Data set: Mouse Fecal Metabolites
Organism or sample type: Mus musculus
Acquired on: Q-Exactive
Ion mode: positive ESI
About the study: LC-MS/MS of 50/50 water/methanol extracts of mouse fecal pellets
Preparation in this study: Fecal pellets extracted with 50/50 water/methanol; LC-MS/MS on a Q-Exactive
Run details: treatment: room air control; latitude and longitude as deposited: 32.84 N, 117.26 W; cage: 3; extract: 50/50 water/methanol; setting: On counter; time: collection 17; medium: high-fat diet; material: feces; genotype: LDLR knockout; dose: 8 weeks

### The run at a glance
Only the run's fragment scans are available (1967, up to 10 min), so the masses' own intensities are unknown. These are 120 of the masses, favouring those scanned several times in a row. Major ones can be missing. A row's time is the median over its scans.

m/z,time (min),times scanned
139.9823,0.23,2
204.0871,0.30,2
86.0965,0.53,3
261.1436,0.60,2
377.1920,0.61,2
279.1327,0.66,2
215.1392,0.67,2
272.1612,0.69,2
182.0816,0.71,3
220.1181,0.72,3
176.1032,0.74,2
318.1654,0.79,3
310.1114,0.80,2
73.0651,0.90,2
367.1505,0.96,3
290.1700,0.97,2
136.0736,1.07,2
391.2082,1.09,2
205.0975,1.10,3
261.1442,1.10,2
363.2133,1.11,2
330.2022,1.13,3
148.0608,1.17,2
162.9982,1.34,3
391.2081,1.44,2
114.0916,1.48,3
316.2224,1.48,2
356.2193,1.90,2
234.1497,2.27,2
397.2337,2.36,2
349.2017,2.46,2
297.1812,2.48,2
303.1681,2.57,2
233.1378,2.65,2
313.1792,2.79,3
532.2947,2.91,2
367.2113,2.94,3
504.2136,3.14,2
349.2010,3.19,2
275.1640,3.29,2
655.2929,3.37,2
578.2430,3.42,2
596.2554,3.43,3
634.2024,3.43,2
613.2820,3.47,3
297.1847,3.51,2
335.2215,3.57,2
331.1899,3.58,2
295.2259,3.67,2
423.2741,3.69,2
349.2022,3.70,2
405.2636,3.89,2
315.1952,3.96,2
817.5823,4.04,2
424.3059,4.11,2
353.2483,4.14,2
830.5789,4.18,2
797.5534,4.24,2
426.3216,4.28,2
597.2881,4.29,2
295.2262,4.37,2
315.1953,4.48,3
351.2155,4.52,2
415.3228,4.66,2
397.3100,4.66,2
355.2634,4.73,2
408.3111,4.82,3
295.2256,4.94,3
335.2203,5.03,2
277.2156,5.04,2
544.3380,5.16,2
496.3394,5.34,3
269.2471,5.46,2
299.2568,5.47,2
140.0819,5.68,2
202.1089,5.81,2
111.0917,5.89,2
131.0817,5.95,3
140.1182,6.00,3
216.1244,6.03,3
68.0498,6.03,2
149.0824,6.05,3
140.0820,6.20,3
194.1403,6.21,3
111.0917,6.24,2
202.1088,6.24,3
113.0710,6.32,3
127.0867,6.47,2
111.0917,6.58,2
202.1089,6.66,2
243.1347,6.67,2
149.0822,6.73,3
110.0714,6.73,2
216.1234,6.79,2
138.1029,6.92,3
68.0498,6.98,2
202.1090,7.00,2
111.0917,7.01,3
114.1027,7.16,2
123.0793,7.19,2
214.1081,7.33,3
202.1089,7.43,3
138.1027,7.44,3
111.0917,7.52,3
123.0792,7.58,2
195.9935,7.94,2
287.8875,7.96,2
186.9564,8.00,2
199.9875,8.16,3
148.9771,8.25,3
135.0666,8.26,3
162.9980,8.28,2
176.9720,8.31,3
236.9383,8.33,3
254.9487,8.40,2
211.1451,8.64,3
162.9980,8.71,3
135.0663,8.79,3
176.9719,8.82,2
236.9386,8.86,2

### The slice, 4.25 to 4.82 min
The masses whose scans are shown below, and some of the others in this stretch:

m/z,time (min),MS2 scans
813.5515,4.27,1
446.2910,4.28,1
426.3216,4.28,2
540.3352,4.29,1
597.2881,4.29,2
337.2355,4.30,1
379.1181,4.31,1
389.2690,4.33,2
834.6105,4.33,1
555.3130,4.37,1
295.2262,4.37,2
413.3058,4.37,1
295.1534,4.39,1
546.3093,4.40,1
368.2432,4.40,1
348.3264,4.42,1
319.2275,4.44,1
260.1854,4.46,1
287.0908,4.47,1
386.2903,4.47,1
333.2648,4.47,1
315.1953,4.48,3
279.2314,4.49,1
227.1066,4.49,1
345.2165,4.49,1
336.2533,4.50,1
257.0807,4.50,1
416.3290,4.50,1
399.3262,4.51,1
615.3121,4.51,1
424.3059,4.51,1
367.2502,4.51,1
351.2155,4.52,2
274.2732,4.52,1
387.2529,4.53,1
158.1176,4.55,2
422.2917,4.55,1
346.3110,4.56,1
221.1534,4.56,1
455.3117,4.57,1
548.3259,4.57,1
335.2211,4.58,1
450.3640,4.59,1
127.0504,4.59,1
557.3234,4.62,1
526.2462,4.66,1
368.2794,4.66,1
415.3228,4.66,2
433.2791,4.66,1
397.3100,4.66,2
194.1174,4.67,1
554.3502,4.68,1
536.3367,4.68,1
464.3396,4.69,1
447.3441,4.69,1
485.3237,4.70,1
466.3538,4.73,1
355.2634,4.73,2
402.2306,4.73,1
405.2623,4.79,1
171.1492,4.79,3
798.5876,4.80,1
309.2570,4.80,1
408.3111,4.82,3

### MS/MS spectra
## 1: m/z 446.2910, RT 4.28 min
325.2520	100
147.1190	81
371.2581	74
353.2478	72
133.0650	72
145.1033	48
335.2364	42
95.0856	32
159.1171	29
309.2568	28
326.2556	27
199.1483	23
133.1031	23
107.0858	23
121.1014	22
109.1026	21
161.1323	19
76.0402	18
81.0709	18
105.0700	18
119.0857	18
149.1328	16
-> Ion formula probably C24H41NNaO5+. Another ion of the same compound would help confirm this. Estimated probability 0.84.
Peak formulas, by exact mass: 199.1483 C15H19+ | 161.1323 C12H17+ | 159.1171 C12H15+ | 149.1328 C11H17+ | 133.0650 C9H9O+ | 121.1014 C9H13+ | 119.0857 C9H11+ | 107.0858 C8H11+ | 105.0700 C8H9+ | 95.0856 C7H11+ | 81.0709 C6H9+ | 76.0402 C2H6NO2+

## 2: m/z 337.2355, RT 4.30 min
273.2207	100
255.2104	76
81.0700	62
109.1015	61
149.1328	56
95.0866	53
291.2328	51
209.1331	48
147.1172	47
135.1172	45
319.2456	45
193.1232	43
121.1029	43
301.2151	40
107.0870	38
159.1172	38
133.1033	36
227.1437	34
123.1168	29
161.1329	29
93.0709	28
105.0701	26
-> The ion is C20H33O4+. Estimated probability 1.00.
Peak formulas, by exact mass: 301.2151 C20H29O2+ (2 H2O lost) | 291.2328 C19H31O2+ (CH2O2 lost) | 273.2207 C19H29O+ (CH2O2 + H2O lost) | 255.2104 C19H27+ | 193.1232 C12H17O2+ | 161.1329 C12H17+ | 159.1172 C12H15+ | 149.1328 C11H17+ | 147.1172 C11H15+ | 135.1172 C10H15+ | 123.1168 C9H15+ | 109.1015 C8H13+ | 105.0701 C8H9+ | 95.0866 C7H11+ | 93.0709 C7H9+ | 81.0700 C6H9+

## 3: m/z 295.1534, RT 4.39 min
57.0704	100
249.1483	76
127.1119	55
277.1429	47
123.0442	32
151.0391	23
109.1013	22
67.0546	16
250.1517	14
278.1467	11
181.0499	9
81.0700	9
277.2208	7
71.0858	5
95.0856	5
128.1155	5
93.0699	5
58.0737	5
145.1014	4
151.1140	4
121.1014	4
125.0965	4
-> Likely formula C16H22O5 ([M+H]+, ion C16H23O5+). Estimated probability 0.99. Likely class: Organooxygen compounds.
Peak formulas, by exact mass: 277.1429 C16H21O4+ (H2O lost) | 249.1483 C15H21O3+ (CH2O2 lost) | 181.0499 C9H9O4+ | 151.0391 C8H7O3+ | 145.1014 C11H13+ | 127.1119 C8H15O+ | 123.0442 C7H7O2+ | 109.1013 C8H13+ | 95.0856 C7H11+ | 93.0699 C7H9+ | 81.0700 C6H9+ | 71.0858 C5H11+ | 67.0546 C5H7+ | 57.0704 C4H9+

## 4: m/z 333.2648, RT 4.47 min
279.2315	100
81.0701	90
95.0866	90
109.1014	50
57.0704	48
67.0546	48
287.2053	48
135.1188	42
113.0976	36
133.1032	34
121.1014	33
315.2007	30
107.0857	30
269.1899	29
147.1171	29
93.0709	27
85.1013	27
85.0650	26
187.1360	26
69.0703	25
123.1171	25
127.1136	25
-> Likely formula C18H36O5 ([M+H]+, ion C18H37O5+). Estimated probability 0.95. Likely class: Fatty Acyls.
Peak formulas, by exact mass: 279.2315 C18H31O2+ (3 H2O lost) | 147.1171 C11H15+ | 123.1171 C9H15+ | 121.1014 C9H13+ | 109.1014 C8H13+ | 107.0857 C8H11+ | 95.0866 C7H11+ | 93.0709 C7H9+ | 85.1013 C6H13+ | 85.0650 C5H9O+ | 81.0701 C6H9+ | 69.0703 C5H9+ | 67.0546 C5H7+ | 57.0704 C4H9+
Possible structures for C18H36O5 [M+H]+ (probability): 9,11,12-trihydroxyoctadecanoic acid, CCCCCCC(O)C(O)CC(O)CCCCCCCC(=O)O (9%) | 10,11,12-trihydroxyoctadecanoic acid, CCCCCCC(O)C(O)C(O)CCCCCCCCC(=O)O (6%) | 9,10,12-trihydroxyoctadecanoic acid, CCCCCCC(O)CC(O)C(O)CCCCCCCC(=O)O (5%) | other (80%)

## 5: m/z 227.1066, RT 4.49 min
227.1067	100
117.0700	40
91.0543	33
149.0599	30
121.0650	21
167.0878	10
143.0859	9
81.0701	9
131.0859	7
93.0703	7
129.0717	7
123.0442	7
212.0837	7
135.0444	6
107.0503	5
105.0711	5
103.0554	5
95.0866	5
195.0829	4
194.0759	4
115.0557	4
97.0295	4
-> [M+H]+ of C15H14O2; best candidate, uncertain: Pinosylvin methyl ether, COc1cc(O)cc(C=Cc2ccccc2)c1. Estimated probability 0.63.
Peak formulas, by exact mass: 227.1067 C15H15O2+ (precursor) | 212.0837 C14H12O2+• | 149.0599 C9H9O2+ (C6H6 lost) | 143.0859 C11H11+ (C4H4O2 lost) | 135.0444 C8H7O2+ (C7H8 lost) | 131.0859 C10H11+ (C5H4O2 lost) | 123.0442 C7H7O2+ | 121.0650 C8H9O+ | 117.0700 C9H9+ | 107.0503 C7H7O+ | 105.0711 C8H9+ | 103.0554 C8H7+ | 97.0295 C5H5O2+ | 95.0866 C7H11+ | 93.0703 C7H9+ | 91.0543 C7H7+ | 81.0701 C6H9+
Possible structures for C15H14O2 [M+H]+ (probability): Pinosylvin methyl ether, COc1cc(O)cc(C=Cc2ccccc2)c1 (63%) | C=C1C(OC)=CC(=O)C1C=Cc1ccccc1 (4%) | 5-methoxy-2-[(E)-2-phenylethenyl]phenol, COc1ccc(C=Cc2ccccc2)c(O)c1 (3%) | other (30%)

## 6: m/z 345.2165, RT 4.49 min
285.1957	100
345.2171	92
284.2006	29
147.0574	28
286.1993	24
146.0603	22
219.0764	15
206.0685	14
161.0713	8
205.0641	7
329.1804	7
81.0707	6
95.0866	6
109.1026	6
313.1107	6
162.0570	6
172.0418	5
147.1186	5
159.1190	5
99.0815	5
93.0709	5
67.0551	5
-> Likely formula C20H28N2O3 ([M+H]+, ion C20H29N2O3+). Estimated probability 0.83.
Peak formulas, by exact mass: 345.2171 C20H29N2O3+ (precursor) | 285.1957 C18H25N2O+ (C2H4O2 lost) | 284.2006 C19H26NO+ (CH3NO2 lost) | 219.0764 C11H11N2O3+ | 206.0685 C10H10N2O3+• | 161.0713 C9H9N2O+ | 146.0603 C9H8NO+ | 99.0815 C6H11O+ | 95.0866 C7H11+ | 93.0709 C7H9+ | 81.0707 C6H9+ | 67.0551 C5H7+

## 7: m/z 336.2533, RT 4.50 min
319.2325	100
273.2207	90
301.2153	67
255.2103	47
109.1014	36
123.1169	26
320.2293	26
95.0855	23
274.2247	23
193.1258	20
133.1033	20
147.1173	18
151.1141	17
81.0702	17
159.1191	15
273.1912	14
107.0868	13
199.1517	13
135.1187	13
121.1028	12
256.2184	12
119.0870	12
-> Likely formula C20H30O3 ([M+NH4]+, ion C20H34NO3+). Estimated probability 0.98. Likely class: Prenol lipids.
Peak formulas, by exact mass: 301.2153 C20H29O2+ (H2O + NH3 lost) | 273.2207 C19H29O+ (CH5NO2 lost) | 256.2184 C19H28+• | 255.2103 C19H27+ | 147.1173 C11H15+ | 123.1169 C9H15+ | 109.1014 C8H13+ | 107.0868 C8H11+ | 95.0855 C7H11+ | 81.0702 C6H9+
Possible structures for C20H30O3 [M+NH4]+ (probability): Isosteviol, CC12CCC3C(CCC4C(C)(C(=O)O)CCCC34C)(CC1=O)C2 (45%) | CC(C)C1=CC2(O)CCC3C(C)(C)CCCC34C(=O)OC24CC1 (5%) | other (50%)

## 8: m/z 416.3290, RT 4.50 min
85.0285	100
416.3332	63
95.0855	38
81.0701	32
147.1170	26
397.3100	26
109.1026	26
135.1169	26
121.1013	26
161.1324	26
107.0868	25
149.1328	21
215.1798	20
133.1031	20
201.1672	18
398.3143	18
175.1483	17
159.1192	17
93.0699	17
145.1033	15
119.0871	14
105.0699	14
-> Small ions: 161.1324 C12H17+, 149.1328 C11H17+, 147.1170 C11H15+, 135.1169 C10H15+, 121.1013 C9H13+, 107.0868 C8H11+, 105.0699 C8H9+, 95.0855 C7H11+, 93.0699 C7H9+, 85.0285 C4H5O2+, 81.0701 C6H9+.

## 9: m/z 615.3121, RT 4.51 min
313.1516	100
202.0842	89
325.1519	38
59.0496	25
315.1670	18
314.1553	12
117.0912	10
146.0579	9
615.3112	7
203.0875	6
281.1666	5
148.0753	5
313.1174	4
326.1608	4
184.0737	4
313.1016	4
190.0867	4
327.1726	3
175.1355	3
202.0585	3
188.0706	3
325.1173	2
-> [M+Na]+ of C33H44N4O6; best candidate, uncertain: Urobilinogen, CCC1=C(C)C(Cc2[nH]c(Cc3[nH]c(CC4NC(=O)C(C)=C4CC)c(C)c3CCC(=O)O)c(CCC(=O)O)c2C)NC1=O. Estimated probability 0.55.
Peak formulas, by exact mass: 615.3112 C33H44N4NaO6+ (precursor) | 281.1666 C18H21N2O+ | 202.0842 C10H13NNaO2+ | 148.0753 C9H10NO+ | 146.0579 C7H9NNaO+ | 117.0912 C6H13O2+ | 59.0496 C3H7O+
Possible structures for C33H44N4O6 [M+Na]+ (probability): Urobilinogen, CCC1=C(C)C(Cc2[nH]c(Cc3[nH]c(CC4NC(=O)C(C)=C4CC)c(C)c3CCC(=O)O)c(CCC(=O)O)c2C)NC1=O (55%) | CCC1=C(C)C(Cc2[nH]c(Cc3[nH]c(CC4NC(=O)C(CC)=C4C)c(C)c3CCC(=O)O)c(CCC(=O)O)c2C)NC1=O (16%) | other (29%)

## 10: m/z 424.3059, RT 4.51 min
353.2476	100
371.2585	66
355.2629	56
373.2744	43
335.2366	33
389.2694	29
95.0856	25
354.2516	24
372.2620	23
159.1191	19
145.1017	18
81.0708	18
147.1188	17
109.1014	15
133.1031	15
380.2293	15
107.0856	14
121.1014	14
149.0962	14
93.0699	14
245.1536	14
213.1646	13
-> Likely formula C24H38O5 ([M+NH4]+, ion C24H42NO5+). Estimated probability 1.00. Likely class: Steroids and steroid derivatives.
Peak formulas, by exact mass: 389.2694 C24H37O4+ (H2O + NH3 lost) | 371.2585 C24H35O3+ (2 H2O + NH3 lost) | 353.2476 C24H33O2+ | 335.2366 C24H31O+ | 213.1646 C16H21+ | 149.0962 C10H13O+ | 145.1017 C11H13+ | 121.1014 C9H13+ | 109.1014 C8H13+ | 107.0856 C8H11+ | 95.0856 C7H11+ | 93.0699 C7H9+ | 81.0708 C6H9+

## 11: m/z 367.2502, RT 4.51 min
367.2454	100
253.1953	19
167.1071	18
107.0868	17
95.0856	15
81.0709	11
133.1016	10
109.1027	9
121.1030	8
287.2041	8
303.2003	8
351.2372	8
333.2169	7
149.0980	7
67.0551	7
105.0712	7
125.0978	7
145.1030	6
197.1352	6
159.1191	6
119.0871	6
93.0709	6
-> Ion formula probably C21H35O5+. This scan alone may not settle the call.

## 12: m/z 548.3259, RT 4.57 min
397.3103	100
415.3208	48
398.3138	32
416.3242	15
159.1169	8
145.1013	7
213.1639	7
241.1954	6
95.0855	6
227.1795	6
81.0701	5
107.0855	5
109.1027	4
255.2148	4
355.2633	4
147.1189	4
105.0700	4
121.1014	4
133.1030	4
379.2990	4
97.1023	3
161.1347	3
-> Likely formula C27H46O8S ([M+NH4]+, ion C27H50NO8S+).

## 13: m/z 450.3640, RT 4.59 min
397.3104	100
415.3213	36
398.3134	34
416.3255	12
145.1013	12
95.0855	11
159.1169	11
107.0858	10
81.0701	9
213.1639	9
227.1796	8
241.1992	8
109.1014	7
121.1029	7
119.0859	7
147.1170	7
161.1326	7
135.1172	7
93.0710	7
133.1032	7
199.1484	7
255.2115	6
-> Small ions: 161.1326 C12H17+, 159.1169 C12H15+, 147.1170 C11H15+, 145.1013 C11H13+, 135.1172 C10H15+, 119.0859 C9H11+, 109.1014 C8H13+, 107.0858 C8H11+, 95.0855 C7H11+, 93.0710 C7H9+, 81.0701 C6H9+.

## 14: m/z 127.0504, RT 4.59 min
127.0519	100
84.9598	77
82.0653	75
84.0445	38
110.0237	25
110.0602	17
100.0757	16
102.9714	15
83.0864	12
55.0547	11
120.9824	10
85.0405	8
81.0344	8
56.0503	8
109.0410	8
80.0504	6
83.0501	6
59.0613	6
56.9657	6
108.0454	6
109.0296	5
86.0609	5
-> Mass differences fit NH3 to 110.0237, C2H2O to 85.0405, HNCO to 84.0445. Small ions: 110.0237 C5H4NO2+, 85.0405 C3H5N2O+, 84.0445 C4H6NO+, 83.0501 C5H7O+, 81.0344 C5H5O+, 80.0504 C5H6N+, 59.0613 C2H7N2+, 56.0503 C3H6N+, 55.0547 C4H7+.

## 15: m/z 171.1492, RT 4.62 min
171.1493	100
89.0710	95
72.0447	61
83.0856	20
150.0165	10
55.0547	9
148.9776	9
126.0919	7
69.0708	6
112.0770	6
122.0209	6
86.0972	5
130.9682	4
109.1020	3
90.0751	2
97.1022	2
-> [M+H]+ of C9H18N2O; best candidate, uncertain: 3-Cyclohexyl-1,1-dimethylurea, CN(C)C(=O)NC1CCCCC1. Estimated probability 0.62.
Peak formulas, by exact mass: 171.1493 C9H19N2O+ (precursor) | 126.0919 C7H12NO+ (C2H7N lost) | 112.0770 C6H10NO+ (C3H9N lost) | 89.0710 C3H9N2O+ (C6H10 lost) | 86.0972 C5H12N+ (C4H7NO lost) | 83.0856 C6H11+ (C3H8N2O lost) | 72.0447 C3H6NO+ (C6H13N lost) | 69.0708 C5H9+ | 55.0547 C4H7+
Possible structures for C9H18N2O [M+H]+ (probability): 3-Cyclohexyl-1,1-dimethylurea, CN(C)C(=O)NC1CCCCC1 (62%) | other (38%)

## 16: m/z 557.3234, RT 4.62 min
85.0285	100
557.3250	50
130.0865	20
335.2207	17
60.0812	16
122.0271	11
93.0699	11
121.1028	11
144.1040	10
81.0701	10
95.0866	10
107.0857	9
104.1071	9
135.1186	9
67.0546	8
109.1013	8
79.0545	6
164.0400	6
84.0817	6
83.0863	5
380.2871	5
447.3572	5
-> Small ions: 109.1013 C8H13+, 107.0857 C8H11+, 104.1071 C5H14NO+, 95.0866 C7H11+, 93.0699 C7H9+, 85.0285 C4H5O2+, 84.0817 C5H10N+, 83.0863 C6H11+, 81.0701 C6H9+, 79.0545 C6H7+, 67.0546 C5H7+, 60.0812 C3H10N+.

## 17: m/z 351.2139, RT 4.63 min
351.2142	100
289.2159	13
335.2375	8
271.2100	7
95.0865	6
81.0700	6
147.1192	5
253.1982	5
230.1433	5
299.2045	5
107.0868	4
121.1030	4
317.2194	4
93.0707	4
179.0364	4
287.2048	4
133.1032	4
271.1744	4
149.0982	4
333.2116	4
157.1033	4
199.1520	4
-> The ion is C20H31O5+. This scan alone may not settle the call.

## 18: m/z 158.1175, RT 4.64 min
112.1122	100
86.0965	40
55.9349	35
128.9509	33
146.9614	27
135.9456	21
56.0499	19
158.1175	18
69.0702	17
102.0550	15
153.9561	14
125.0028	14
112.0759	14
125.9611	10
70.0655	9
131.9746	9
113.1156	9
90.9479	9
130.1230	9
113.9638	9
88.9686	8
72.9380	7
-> Likely formula C8H15NO2 ([M+H]+, ion C8H16NO2+). Estimated probability 0.86.
Peak formulas, by exact mass: 158.1175 C8H16NO2+ (precursor) | 130.1230 C7H16NO+ (CO lost) | 112.1122 C7H14N+ (CH2O2 lost) | 112.0759 C6H10NO+ (C2H6O lost) | 102.0550 C4H8NO2+ (C4H8 lost) | 86.0965 C5H12N+ (C3H4O2 lost) | 70.0655 C4H8N+ (C4H8O2 lost) | 69.0702 C5H9+ (C3H7NO2 lost) | 56.0499 C3H6N+

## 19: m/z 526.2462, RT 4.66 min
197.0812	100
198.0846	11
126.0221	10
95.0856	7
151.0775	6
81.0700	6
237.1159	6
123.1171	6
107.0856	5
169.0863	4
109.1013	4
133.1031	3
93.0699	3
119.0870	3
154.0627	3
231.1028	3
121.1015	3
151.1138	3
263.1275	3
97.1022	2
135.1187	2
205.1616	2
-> Small ions: 123.1171 C9H15+, 107.0856 C8H11+, 95.0856 C7H11+, 81.0700 C6H9+.

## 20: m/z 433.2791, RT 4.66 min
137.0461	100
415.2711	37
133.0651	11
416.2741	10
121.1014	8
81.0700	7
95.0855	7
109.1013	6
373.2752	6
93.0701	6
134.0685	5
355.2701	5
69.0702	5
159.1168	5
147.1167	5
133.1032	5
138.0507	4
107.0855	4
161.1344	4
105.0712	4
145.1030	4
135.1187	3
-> Likely formula C23H36N4O4 ([M+H]+, ion C23H37N4O4+). This scan alone may not settle the call. Estimated probability 0.71.
Peak formulas, by exact mass: 415.2711 C23H35N4O3+ (H2O lost) | 159.1168 C12H15+ | 147.1167 C11H15+ | 137.0461 C5H5N4O+ | 133.0651 C9H9O+ | 121.1014 C9H13+ | 109.1013 C8H13+ | 107.0855 C8H11+ | 95.0855 C7H11+ | 93.0701 C7H9+ | 81.0700 C6H9+ | 69.0702 C5H9+

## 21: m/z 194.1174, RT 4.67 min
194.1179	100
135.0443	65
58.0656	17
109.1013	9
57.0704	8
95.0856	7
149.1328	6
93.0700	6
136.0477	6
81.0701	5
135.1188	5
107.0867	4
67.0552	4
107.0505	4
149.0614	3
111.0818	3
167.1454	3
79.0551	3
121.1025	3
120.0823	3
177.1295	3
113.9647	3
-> Likely formula C11H16NO2 ([M]+, ion C11H16NO2+). Estimated probability 0.78.
Peak formulas, by exact mass: 194.1179 C11H16NO2+ (precursor) | 135.0443 C8H7O2+ (C3H9N lost) | 109.1013 C8H13+ (C3H3NO2 lost) | 107.0867 C8H11+ (C3H5NO2 lost) | 95.0856 C7H11+ (C4H5NO2 lost) | 93.0700 C7H9+ | 81.0701 C6H9+ | 79.0551 C6H7+ | 67.0552 C5H7+ | 58.0656 C3H8N+ | 57.0704 C4H9+
Possible structures for C11H16NO2 [M]+ (probability): (4-carboxyphenyl)methyl-trimethylazanium, C[N+](C)(C)Cc1ccc(C(=O)O)cc1 (46%) | other (54%)

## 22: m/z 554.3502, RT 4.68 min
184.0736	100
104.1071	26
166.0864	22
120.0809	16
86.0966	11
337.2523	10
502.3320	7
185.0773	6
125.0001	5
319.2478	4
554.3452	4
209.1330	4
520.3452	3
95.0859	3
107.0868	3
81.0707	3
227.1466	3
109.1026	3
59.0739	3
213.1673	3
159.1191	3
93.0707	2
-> Likely formula C26H52NO9P ([M+H]+, ion C26H53NO9P+). Estimated probability 0.91.
Peak formulas, by exact mass: 554.3452 C26H53NO9P+ (precursor) | 337.2523 C17H38O4P+ | 319.2478 C17H35O5+ | 184.0736 C5H15NO4P+ | 166.0864 C9H12NO2+ | 125.0001 C2H6O4P+ | 120.0809 C8H10N+ | 104.1071 C5H14NO+ | 86.0966 C5H12N+
Possible structures for C26H52NO9P [M+H]+ (probability): CC(=O)OC(COCCCCCCCCCCCCCCCC(=O)O)COP(=O)([O-])OCC[N+](C)(C)C (23%) | other (77%)

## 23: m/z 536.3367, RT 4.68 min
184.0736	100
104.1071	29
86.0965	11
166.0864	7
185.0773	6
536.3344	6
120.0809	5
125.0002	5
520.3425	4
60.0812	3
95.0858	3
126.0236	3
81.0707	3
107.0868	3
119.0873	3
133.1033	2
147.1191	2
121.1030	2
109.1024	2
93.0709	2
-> A weak lead: LPC 18:2;O, C26H50NO8P, [M+H]+. Estimated probability 0.91.
Peak formulas, by exact mass: 536.3344 C26H51NO8P+ (precursor) | 184.0736 C5H15NO4P+ | 166.0864 C9H12NO2+ | 125.0002 C2H6O4P+ | 120.0809 C8H10N+ | 104.1071 C5H14NO+ | 86.0965 C5H12N+

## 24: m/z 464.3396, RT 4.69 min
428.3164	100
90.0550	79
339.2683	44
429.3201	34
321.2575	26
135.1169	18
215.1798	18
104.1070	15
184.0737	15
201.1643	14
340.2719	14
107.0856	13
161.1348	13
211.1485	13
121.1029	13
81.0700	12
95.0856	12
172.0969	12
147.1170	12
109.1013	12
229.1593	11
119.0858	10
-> [M+H]+ of C27H45NO5; probably Ala-DCA, CC(NC(=O)CCC(C)C1CCC2C3CCC4CC(O)CCC4(C)C3CC(O)C12C)C(=O)O or a near isomer. Estimated probability 0.88. Likely class: Steroids and steroid derivatives.
Peak formulas, by exact mass: 428.3164 C27H42NO3+ (2 H2O lost) | 339.2683 C24H35O+ | 321.2575 C24H33+ | 229.1593 C16H21O+ | 215.1798 C16H23+ | 211.1485 C16H19+ | 201.1643 C15H21+ | 172.0969 C8H14NO3+ | 147.1170 C11H15+ | 135.1169 C10H15+ | 119.0858 C9H11+ | 109.1013 C8H13+ | 107.0856 C8H11+ | 104.1070 C5H14NO+ | 95.0856 C7H11+ | 90.0550 C3H8NO2+ | 81.0700 C6H9+

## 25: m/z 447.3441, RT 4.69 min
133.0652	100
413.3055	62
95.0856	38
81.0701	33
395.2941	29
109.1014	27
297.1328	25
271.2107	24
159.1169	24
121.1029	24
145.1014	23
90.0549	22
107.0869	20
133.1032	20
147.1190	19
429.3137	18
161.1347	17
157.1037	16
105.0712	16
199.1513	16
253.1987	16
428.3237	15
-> Ion formula probably C28H47O4+. This scan alone may not settle the call.

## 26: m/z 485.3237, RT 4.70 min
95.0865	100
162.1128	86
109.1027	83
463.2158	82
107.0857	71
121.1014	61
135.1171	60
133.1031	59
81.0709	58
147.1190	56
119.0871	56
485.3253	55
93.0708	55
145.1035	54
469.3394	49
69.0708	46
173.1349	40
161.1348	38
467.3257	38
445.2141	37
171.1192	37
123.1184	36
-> Ion formula probably C30H45O5+. Much of the strong signal is not assigned to this ion.

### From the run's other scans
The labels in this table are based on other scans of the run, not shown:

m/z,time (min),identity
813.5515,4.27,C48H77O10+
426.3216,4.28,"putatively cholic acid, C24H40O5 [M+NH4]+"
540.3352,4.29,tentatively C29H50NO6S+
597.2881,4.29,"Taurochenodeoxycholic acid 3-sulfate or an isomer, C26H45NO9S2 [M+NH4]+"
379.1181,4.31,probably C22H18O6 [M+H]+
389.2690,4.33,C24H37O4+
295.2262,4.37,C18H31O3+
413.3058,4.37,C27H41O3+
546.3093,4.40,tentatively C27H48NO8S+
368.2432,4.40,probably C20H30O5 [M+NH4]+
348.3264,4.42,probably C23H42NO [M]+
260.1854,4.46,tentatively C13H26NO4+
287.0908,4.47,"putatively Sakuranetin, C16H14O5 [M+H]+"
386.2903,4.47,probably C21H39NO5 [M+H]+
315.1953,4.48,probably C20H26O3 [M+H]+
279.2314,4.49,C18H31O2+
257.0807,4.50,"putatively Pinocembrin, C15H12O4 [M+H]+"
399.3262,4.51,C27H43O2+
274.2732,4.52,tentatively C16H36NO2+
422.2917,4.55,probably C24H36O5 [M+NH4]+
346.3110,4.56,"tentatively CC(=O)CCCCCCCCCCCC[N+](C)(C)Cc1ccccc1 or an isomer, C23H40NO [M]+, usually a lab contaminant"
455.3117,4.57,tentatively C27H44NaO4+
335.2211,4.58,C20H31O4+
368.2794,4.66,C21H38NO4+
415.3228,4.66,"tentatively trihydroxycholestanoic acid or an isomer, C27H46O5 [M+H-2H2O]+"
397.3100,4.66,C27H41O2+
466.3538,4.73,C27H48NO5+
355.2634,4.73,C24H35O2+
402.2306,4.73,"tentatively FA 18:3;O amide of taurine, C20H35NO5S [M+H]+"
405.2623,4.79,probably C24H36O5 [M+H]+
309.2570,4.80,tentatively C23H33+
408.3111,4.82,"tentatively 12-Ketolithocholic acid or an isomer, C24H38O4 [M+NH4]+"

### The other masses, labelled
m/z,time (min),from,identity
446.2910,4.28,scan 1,tentatively C24H41NNaO5+
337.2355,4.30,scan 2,C20H33O4+
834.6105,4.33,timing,probably [2M+NH4]+ of the molecule that gives 426.3216 (putatively cholic acid)
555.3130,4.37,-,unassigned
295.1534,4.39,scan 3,probably C16H22O5 [M+H]+
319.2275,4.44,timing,probably [M+H]+ of the molecule that gives 336.2533 (C20H30O3)
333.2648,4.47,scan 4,probably C18H36O5 [M+H]+
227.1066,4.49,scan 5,"tentatively Pinosylvin methyl ether, C15H14O2 [M+H]+"
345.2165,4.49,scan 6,probably C20H28N2O3 [M+H]+
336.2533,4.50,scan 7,probably C20H30O3 [M+NH4]+
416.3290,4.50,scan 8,unassigned
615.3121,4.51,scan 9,"tentatively Urobilinogen, C33H44N4O6 [M+Na]+"
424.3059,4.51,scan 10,probably C24H38O5 [M+NH4]+
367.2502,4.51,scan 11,tentatively C21H35O5+
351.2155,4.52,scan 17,probably C20H31O5+
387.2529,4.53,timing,probably [M+H-H2O]+ of the molecule that gives 422.2917 (C24H36O5)
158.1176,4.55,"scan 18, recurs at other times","probably C8H15NO2 [M+H]+ (perhaps background, or a peak's tail)"
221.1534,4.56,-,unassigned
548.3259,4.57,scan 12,probably C27H46O8S [M+NH4]+
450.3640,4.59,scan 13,unassigned
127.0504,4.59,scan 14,unassigned
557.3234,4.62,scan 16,unassigned
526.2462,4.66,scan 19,unassigned
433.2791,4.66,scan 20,probably C23H36N4O4 [M+H]+
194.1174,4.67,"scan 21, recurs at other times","probably C11H16NO2 [M]+ (perhaps background, or a peak's tail)"
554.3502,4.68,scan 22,probably C26H52NO9P [M+H]+
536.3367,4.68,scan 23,"tentatively LPC 18:2;O, C26H50NO8P [M+H]+"
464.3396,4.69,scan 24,"likely Ala-DCA or an isomer, C27H45NO5 [M+H]+"
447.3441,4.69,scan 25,tentatively C28H47O4+
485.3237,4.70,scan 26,tentatively C30H45O5+ (the spectrum may be mixed)
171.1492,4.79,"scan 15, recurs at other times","tentatively 3-Cyclohexyl-1,1-dimethylurea, C9H18N2O [M+H]+ (perhaps background, or a peak's tail)"
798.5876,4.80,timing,probably [2M+NH4]+ of the molecule that gives 408.3111 (tentatively 12-Ketolithocholic acid or an isomer)

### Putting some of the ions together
- At 4.28 min, 2 masses probably come from one molecule, putatively cholic acid (C24H40O5): 426.3216 [M+NH4]+ and 834.6105 [2M+NH4]+.
- At 4.50 min, 2 masses probably come from one molecule, C20H30O3: 336.2533 [M+NH4]+ and 319.2275 [M+H]+.
- At 4.55 min, 2 masses probably come from one molecule, C24H36O5: 422.2917 [M+NH4]+ and 387.2529 [M+H-H2O]+.
- At 4.82 min, 2 masses probably come from one molecule, tentatively 12-Ketolithocholic acid or an isomer (C24H38O4): 408.3111 [M+NH4]+ and 798.5876 [2M+NH4]+.